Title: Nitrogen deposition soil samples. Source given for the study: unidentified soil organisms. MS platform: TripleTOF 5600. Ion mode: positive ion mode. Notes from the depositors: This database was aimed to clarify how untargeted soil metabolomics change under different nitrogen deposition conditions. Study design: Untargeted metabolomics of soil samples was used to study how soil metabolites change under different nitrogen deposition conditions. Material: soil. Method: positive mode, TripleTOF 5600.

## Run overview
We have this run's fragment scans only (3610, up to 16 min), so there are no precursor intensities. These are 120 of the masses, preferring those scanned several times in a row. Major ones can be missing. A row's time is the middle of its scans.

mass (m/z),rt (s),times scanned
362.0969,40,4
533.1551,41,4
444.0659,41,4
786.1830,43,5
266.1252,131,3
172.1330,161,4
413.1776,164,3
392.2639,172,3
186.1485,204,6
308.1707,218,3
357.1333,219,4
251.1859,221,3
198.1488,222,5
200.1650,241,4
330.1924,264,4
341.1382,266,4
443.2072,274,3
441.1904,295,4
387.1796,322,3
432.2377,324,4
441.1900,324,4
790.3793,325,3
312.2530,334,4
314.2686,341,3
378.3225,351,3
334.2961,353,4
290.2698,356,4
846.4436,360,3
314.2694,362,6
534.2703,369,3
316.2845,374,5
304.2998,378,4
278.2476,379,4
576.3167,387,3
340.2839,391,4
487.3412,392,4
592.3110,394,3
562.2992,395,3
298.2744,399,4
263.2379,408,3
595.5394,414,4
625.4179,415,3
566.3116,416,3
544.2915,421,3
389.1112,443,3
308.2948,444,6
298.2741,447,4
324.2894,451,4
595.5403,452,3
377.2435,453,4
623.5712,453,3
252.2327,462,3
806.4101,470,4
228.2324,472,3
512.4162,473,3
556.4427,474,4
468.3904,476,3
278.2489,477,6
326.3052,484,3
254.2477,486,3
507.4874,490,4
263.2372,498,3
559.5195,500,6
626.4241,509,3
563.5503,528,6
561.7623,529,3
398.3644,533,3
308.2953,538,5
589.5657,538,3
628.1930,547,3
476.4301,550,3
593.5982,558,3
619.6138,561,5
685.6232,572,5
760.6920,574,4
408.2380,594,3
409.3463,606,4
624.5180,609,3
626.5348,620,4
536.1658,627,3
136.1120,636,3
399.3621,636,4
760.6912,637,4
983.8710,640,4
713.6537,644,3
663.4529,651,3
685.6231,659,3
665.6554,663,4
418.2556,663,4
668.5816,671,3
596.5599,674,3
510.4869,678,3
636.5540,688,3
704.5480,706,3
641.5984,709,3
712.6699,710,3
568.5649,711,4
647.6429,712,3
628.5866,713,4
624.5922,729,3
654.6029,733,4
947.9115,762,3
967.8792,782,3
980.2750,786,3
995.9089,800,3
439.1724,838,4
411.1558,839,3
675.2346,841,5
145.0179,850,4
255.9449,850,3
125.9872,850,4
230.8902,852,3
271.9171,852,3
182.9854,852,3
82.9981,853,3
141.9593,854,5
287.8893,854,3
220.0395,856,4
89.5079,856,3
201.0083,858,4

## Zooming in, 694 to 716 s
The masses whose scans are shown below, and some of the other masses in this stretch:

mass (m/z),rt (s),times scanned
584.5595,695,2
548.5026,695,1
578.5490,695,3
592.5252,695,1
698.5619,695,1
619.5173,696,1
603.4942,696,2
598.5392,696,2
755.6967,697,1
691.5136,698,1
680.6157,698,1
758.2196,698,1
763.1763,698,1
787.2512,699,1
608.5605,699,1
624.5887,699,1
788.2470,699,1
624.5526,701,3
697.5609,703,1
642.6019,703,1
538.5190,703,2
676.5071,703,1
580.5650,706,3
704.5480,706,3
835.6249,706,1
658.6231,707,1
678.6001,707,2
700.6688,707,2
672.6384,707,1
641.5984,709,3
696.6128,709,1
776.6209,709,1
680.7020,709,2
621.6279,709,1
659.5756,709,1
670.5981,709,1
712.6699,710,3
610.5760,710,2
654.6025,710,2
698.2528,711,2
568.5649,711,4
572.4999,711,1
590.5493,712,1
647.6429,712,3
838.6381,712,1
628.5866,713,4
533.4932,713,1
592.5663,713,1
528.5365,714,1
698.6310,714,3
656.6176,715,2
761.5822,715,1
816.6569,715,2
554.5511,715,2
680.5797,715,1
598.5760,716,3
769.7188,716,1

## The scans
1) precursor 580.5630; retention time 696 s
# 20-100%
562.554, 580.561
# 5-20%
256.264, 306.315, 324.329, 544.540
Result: A weak lead: Cer 37:1;O2, C37H73NO3, [M+H]+. Confidence 0.54.
Peak assignments: 256.264 C16H34NO+; 306.315 C21H40N+; 562.554 C37H72NO2+ (loss of H2O); 580.561 C37H74NO3+ (precursor)

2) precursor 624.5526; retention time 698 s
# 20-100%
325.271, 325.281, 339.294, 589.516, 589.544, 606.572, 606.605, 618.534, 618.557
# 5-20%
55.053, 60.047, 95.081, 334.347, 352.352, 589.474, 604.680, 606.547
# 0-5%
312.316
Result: Tentative composition C38H74NO5+.

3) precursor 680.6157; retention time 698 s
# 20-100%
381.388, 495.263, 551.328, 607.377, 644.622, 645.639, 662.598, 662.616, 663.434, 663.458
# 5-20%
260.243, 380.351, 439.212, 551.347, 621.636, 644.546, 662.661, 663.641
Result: Tentative composition C42H82NO5+. This scan alone may not settle the call. Much of the strong signal is not assigned to this ion.

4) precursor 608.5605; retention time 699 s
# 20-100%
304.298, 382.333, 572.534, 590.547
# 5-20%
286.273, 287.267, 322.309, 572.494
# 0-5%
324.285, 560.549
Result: Likely the lipid Cer 38:2;O3 (C38H73NO4, [M+H]+). Confidence 0.83.
Peak assignments: 286.273 C17H36NO2+; 304.298 C21H38N+; 322.309 C21H40NO+; 382.333 C23H44NO3+; 590.547 C38H72NO3+ (loss of H2O)

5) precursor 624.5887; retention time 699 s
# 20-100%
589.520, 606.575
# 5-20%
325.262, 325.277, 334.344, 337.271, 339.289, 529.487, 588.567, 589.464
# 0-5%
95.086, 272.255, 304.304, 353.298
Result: Ion formula C39H78NO4+; adduct and structure open. This scan alone may not settle the call.

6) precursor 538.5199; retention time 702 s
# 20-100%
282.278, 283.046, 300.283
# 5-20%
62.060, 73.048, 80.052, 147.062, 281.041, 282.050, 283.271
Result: Ion formula C34H68NO3+; adduct and structure open. This scan alone may not settle the call.

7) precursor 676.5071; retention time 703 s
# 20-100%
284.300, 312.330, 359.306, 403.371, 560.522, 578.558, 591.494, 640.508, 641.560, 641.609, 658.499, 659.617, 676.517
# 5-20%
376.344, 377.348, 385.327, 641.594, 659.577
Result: Neutral losses: H2O to 658.499.

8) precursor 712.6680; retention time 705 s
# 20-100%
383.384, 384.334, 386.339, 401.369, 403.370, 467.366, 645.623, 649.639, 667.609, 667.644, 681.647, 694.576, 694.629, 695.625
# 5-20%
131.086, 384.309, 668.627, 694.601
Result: Neutral losses: CH3NO to 667.644, C2H7N to 667.609. Low-mass fragments fit 131.086 C10H11+.

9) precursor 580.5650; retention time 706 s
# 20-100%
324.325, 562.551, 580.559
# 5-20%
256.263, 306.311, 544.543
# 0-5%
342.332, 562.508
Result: A weak lead: Cer 37:1;O2, C37H73NO3, [M+H]+. Confidence 0.54.
Peak assignments: 256.263 C16H34NO+; 324.325 C21H42NO+; 544.543 C37H70NO+ (loss of 2 H2O); 562.551 C37H72NO2+ (loss of H2O)

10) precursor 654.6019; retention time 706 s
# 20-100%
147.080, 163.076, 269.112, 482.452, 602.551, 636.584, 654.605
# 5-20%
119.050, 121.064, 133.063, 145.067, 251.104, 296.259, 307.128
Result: Tentative composition C40H80NO5+. This scan alone may not settle the call.

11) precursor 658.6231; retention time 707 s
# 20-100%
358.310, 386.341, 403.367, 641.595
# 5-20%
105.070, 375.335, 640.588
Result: Tentative composition C42H80N3O2+. Confidence 0.65.
Peak assignments: 105.070 C8H9+; 358.310 C24H40NO+; 375.335 C24H43N2O+; 386.341 C26H44NO+; 403.367 C26H47N2O+; 641.595 C42H77N2O2+ (loss of NH3)
Possible structures for C42H76N2O2 [M+NH4]+ (probability): CCCCCCCCCCCCCCCCCC(=O)NCc1cccc(CNC(=O)CCCCCCCCCCCCCCC)c1 (in silico), p=0.20; none of these, p=0.80

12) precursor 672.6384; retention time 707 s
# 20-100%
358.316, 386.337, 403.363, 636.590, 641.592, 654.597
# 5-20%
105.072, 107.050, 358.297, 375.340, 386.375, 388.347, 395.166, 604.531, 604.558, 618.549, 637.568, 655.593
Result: Neutral losses: CH5N to 641.592. Low-mass fragments fit 107.050 C7H7O+.

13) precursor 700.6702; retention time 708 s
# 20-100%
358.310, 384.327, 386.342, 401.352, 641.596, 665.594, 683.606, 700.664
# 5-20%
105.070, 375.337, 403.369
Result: Neutral losses: C3H9N to 641.596. Low-mass fragments fit 105.070 C8H9+.

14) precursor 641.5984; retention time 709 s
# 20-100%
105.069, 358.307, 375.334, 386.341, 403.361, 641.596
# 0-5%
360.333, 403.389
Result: Ion C42H77N2O2+, likely [M+H]+ of C42H76N2O2; structure open. Confidence 0.88.
Peak assignments: 105.069 C8H9+; 375.334 C24H43N2O+; 386.341 C26H44NO+; 641.596 C42H77N2O2+ (precursor)
Possible structures for C42H76N2O2 [M+H]+ (probability): CCCCCCCCCCCCCCCCCC(=O)NCc1cccc(CNC(=O)CCCCCCCCCCCCCCC)c1 (in silico), p=0.21; none of these, p=0.79

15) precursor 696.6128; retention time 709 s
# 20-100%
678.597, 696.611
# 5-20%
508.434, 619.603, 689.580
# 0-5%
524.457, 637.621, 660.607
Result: Tentative composition C42H82NO6+. This scan alone may not settle the call. Confidence 0.87.
Peak assignments: 508.434 C31H58NO4+; 619.603 C41H79O3+ (loss of CH3NO3); 678.597 C42H80NO5+ (loss of H2O); 696.611 C42H82NO6+ (precursor)

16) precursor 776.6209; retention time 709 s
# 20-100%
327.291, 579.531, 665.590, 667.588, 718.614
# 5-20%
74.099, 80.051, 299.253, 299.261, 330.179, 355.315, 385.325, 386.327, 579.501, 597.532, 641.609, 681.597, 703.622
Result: The ion is best explained as C43H86NO10+.
Peak assignments: 327.291 C20H39O3+; 386.327 C22H44NO4+; 579.531 C37H71O4+; 641.609 C40H81O5+; 667.588 C41H79O6+; 681.597 C42H81O6+ (loss of CH5NO4); 718.614 C41H84NO8+ (loss of C2H2O2)

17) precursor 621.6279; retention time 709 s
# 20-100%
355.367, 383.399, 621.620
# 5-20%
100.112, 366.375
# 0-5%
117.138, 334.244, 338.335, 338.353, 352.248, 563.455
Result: Formula candidates: C40H81N2O2+ 0.32. Low-mass fragments fit 117.138 C6H17N2+, 100.112 C6H14N+.

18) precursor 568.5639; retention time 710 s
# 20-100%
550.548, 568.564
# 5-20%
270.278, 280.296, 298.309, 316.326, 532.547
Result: Tentative composition C36H74NO3+. This scan alone may not settle the call.

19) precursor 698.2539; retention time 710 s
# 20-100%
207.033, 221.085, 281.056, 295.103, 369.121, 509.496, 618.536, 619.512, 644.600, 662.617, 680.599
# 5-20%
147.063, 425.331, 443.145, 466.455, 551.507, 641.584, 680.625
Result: Reads as siloxane background ion. This scan alone may not settle the call. Confidence 0.93.

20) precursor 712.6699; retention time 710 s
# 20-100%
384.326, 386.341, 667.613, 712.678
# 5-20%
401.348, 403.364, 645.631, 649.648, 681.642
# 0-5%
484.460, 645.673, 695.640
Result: Formula candidates: C46H86N3O2+ 0.30. Neutral losses: C2H7N to 667.613.

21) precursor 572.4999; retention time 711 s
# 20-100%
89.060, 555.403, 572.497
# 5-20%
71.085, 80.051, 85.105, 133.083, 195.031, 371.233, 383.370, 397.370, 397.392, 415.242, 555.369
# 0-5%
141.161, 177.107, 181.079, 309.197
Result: Low-mass fragments fit 89.060 C4H9O2+, 71.085 C5H11+.

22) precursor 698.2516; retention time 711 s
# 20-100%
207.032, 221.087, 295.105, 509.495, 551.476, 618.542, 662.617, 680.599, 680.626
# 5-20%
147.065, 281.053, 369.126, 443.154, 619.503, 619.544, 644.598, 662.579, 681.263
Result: Reads as siloxane background ion. This scan alone may not settle the call. Confidence 0.93.

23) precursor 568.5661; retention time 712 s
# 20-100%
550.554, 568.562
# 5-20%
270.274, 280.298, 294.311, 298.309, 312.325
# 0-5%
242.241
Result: A weak lead: Cer 36:0;O2, C36H73NO3, [M+H]+. Confidence 0.69.
Peak assignments: 280.298 C19H38N+; 298.309 C19H40NO+; 312.325 C20H42NO+; 550.554 C36H72NO2+ (loss of H2O); 568.562 C36H74NO3+ (precursor)

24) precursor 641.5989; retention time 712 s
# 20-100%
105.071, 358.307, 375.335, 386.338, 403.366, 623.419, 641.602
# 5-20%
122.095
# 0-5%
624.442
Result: Ion C42H77N2O2+, likely [M+H]+ of C42H76N2O2; structure open. Confidence 0.88.
Peak assignments: 122.095 C8H12N+; 358.307 C24H40NO+; 375.335 C24H43N2O+; 386.338 C26H44NO+; 403.366 C26H47N2O+; 641.602 C42H77N2O2+ (precursor)
Possible structures for C42H76N2O2 [M+H]+ (probability): CCCCCCCCCCCCCCCCCC(=O)NCc1cccc(CNC(=O)CCCCCCCCCCCCCCC)c1 (in silico), p=0.21; none of these, p=0.79

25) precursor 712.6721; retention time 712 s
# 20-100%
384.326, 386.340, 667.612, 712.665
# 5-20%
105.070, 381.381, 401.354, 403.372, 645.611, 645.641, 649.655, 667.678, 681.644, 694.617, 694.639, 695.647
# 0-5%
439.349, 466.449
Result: Formula candidates: C46H86N3O2+ 0.50. Neutral losses: C2H7N to 667.612. Low-mass fragments fit 105.070 C8H9+.

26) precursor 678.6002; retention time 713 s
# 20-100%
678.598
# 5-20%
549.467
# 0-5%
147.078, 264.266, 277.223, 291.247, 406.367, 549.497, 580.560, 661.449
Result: Ion formula C40H81NNaO5+; adduct and structure open. Another ion of the same compound would help confirm this.

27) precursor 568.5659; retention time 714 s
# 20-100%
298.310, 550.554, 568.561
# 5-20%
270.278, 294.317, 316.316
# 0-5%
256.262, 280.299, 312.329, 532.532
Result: A weak lead: Cer 36:0;O2, C36H73NO3, [M+H]+. Confidence 0.59.
Peak assignments: 256.262 C16H34NO+; 270.278 C17H36NO+; 280.299 C19H38N+; 294.317 C20H40N+; 298.310 C19H40NO+; 550.554 C36H72NO2+ (loss of H2O); 568.561 C36H74NO3+ (precursor)

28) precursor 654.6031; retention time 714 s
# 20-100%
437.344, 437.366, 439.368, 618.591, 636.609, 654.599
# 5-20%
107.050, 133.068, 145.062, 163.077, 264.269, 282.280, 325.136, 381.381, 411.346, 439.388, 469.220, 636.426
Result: Ion formula C40H80NO5+; adduct and structure open. This scan alone may not settle the call.

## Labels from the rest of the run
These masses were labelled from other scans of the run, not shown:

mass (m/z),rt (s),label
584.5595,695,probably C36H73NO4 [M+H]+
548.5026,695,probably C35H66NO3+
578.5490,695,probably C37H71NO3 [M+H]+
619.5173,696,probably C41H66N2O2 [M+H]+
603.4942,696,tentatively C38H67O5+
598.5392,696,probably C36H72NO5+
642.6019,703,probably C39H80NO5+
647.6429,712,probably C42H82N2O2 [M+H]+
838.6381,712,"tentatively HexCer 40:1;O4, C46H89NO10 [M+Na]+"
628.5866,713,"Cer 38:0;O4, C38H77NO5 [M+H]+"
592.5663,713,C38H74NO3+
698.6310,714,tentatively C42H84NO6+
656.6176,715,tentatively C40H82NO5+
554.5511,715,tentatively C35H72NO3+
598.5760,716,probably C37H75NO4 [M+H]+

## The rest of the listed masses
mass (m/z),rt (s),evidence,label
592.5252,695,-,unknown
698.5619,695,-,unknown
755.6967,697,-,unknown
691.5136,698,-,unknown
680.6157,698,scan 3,tentatively C42H82NO5+ (the spectrum may be mixed)
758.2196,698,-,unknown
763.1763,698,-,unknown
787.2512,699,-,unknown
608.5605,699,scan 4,"likely Cer 38:2;O3, C38H73NO4 [M+H]+"
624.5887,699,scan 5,probably C39H78NO4+
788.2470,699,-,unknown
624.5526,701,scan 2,tentatively C38H74NO5+
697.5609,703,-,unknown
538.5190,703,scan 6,probably C34H68NO3+
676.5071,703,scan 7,unknown
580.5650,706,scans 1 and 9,"tentatively Cer 37:1;O2, C37H73NO3 [M+H]+"
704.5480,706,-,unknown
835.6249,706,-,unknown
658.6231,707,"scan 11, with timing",probably [M+NH4]+ of the molecule that gives 641.5984 (C42H76N2O2)
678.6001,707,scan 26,probably C40H81NNaO5+
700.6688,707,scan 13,unknown
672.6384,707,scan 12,unknown
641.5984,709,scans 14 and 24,probably C42H76N2O2 [M+H]+
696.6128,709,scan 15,tentatively C42H82NO6+
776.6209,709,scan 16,C43H86NO10+
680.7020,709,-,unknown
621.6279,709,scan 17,unknown
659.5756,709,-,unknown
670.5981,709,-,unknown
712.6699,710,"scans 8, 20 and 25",unknown
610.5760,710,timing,probably [M+H-H2O]+ of the molecule that gives 628.5866 (Cer 38:0;O4)
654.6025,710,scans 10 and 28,tentatively C40H80NO5+
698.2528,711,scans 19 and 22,probably a siloxane background ion
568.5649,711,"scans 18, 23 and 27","tentatively Cer 36:0;O2, C36H73NO3 [M+H]+"
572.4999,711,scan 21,unknown
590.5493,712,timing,probably [M+Na]+ of the molecule that gives 568.5649 (tentatively Cer 36:0;O2)
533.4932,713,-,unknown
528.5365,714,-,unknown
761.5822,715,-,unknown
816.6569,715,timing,probably [M+H]+ of the molecule that gives 838.6381 (tentatively HexCer 40:1;O4)
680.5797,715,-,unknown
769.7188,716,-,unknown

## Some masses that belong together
- At 709 s, 2 masses probably come from one molecule, C42H76N2O2: 641.5984 [M+H]+ and 658.6231 [M+NH4]+.
- At 711 s, 2 masses probably come from one molecule, tentatively Cer 36:0;O2 (C36H73NO3): 568.5649 [M+H]+ and 590.5493 [M+Na]+.
- At 712 s, 2 masses probably come from one molecule, tentatively HexCer 40:1;O4 (C46H89NO10): 838.6381 [M+Na]+ and 816.6569 [M+H]+.
- At 713 s, 2 masses probably come from one molecule, Cer 38:0;O4 (C38H77NO5): 628.5866 [M+H]+ and 610.5760 [M+H-H2O]+.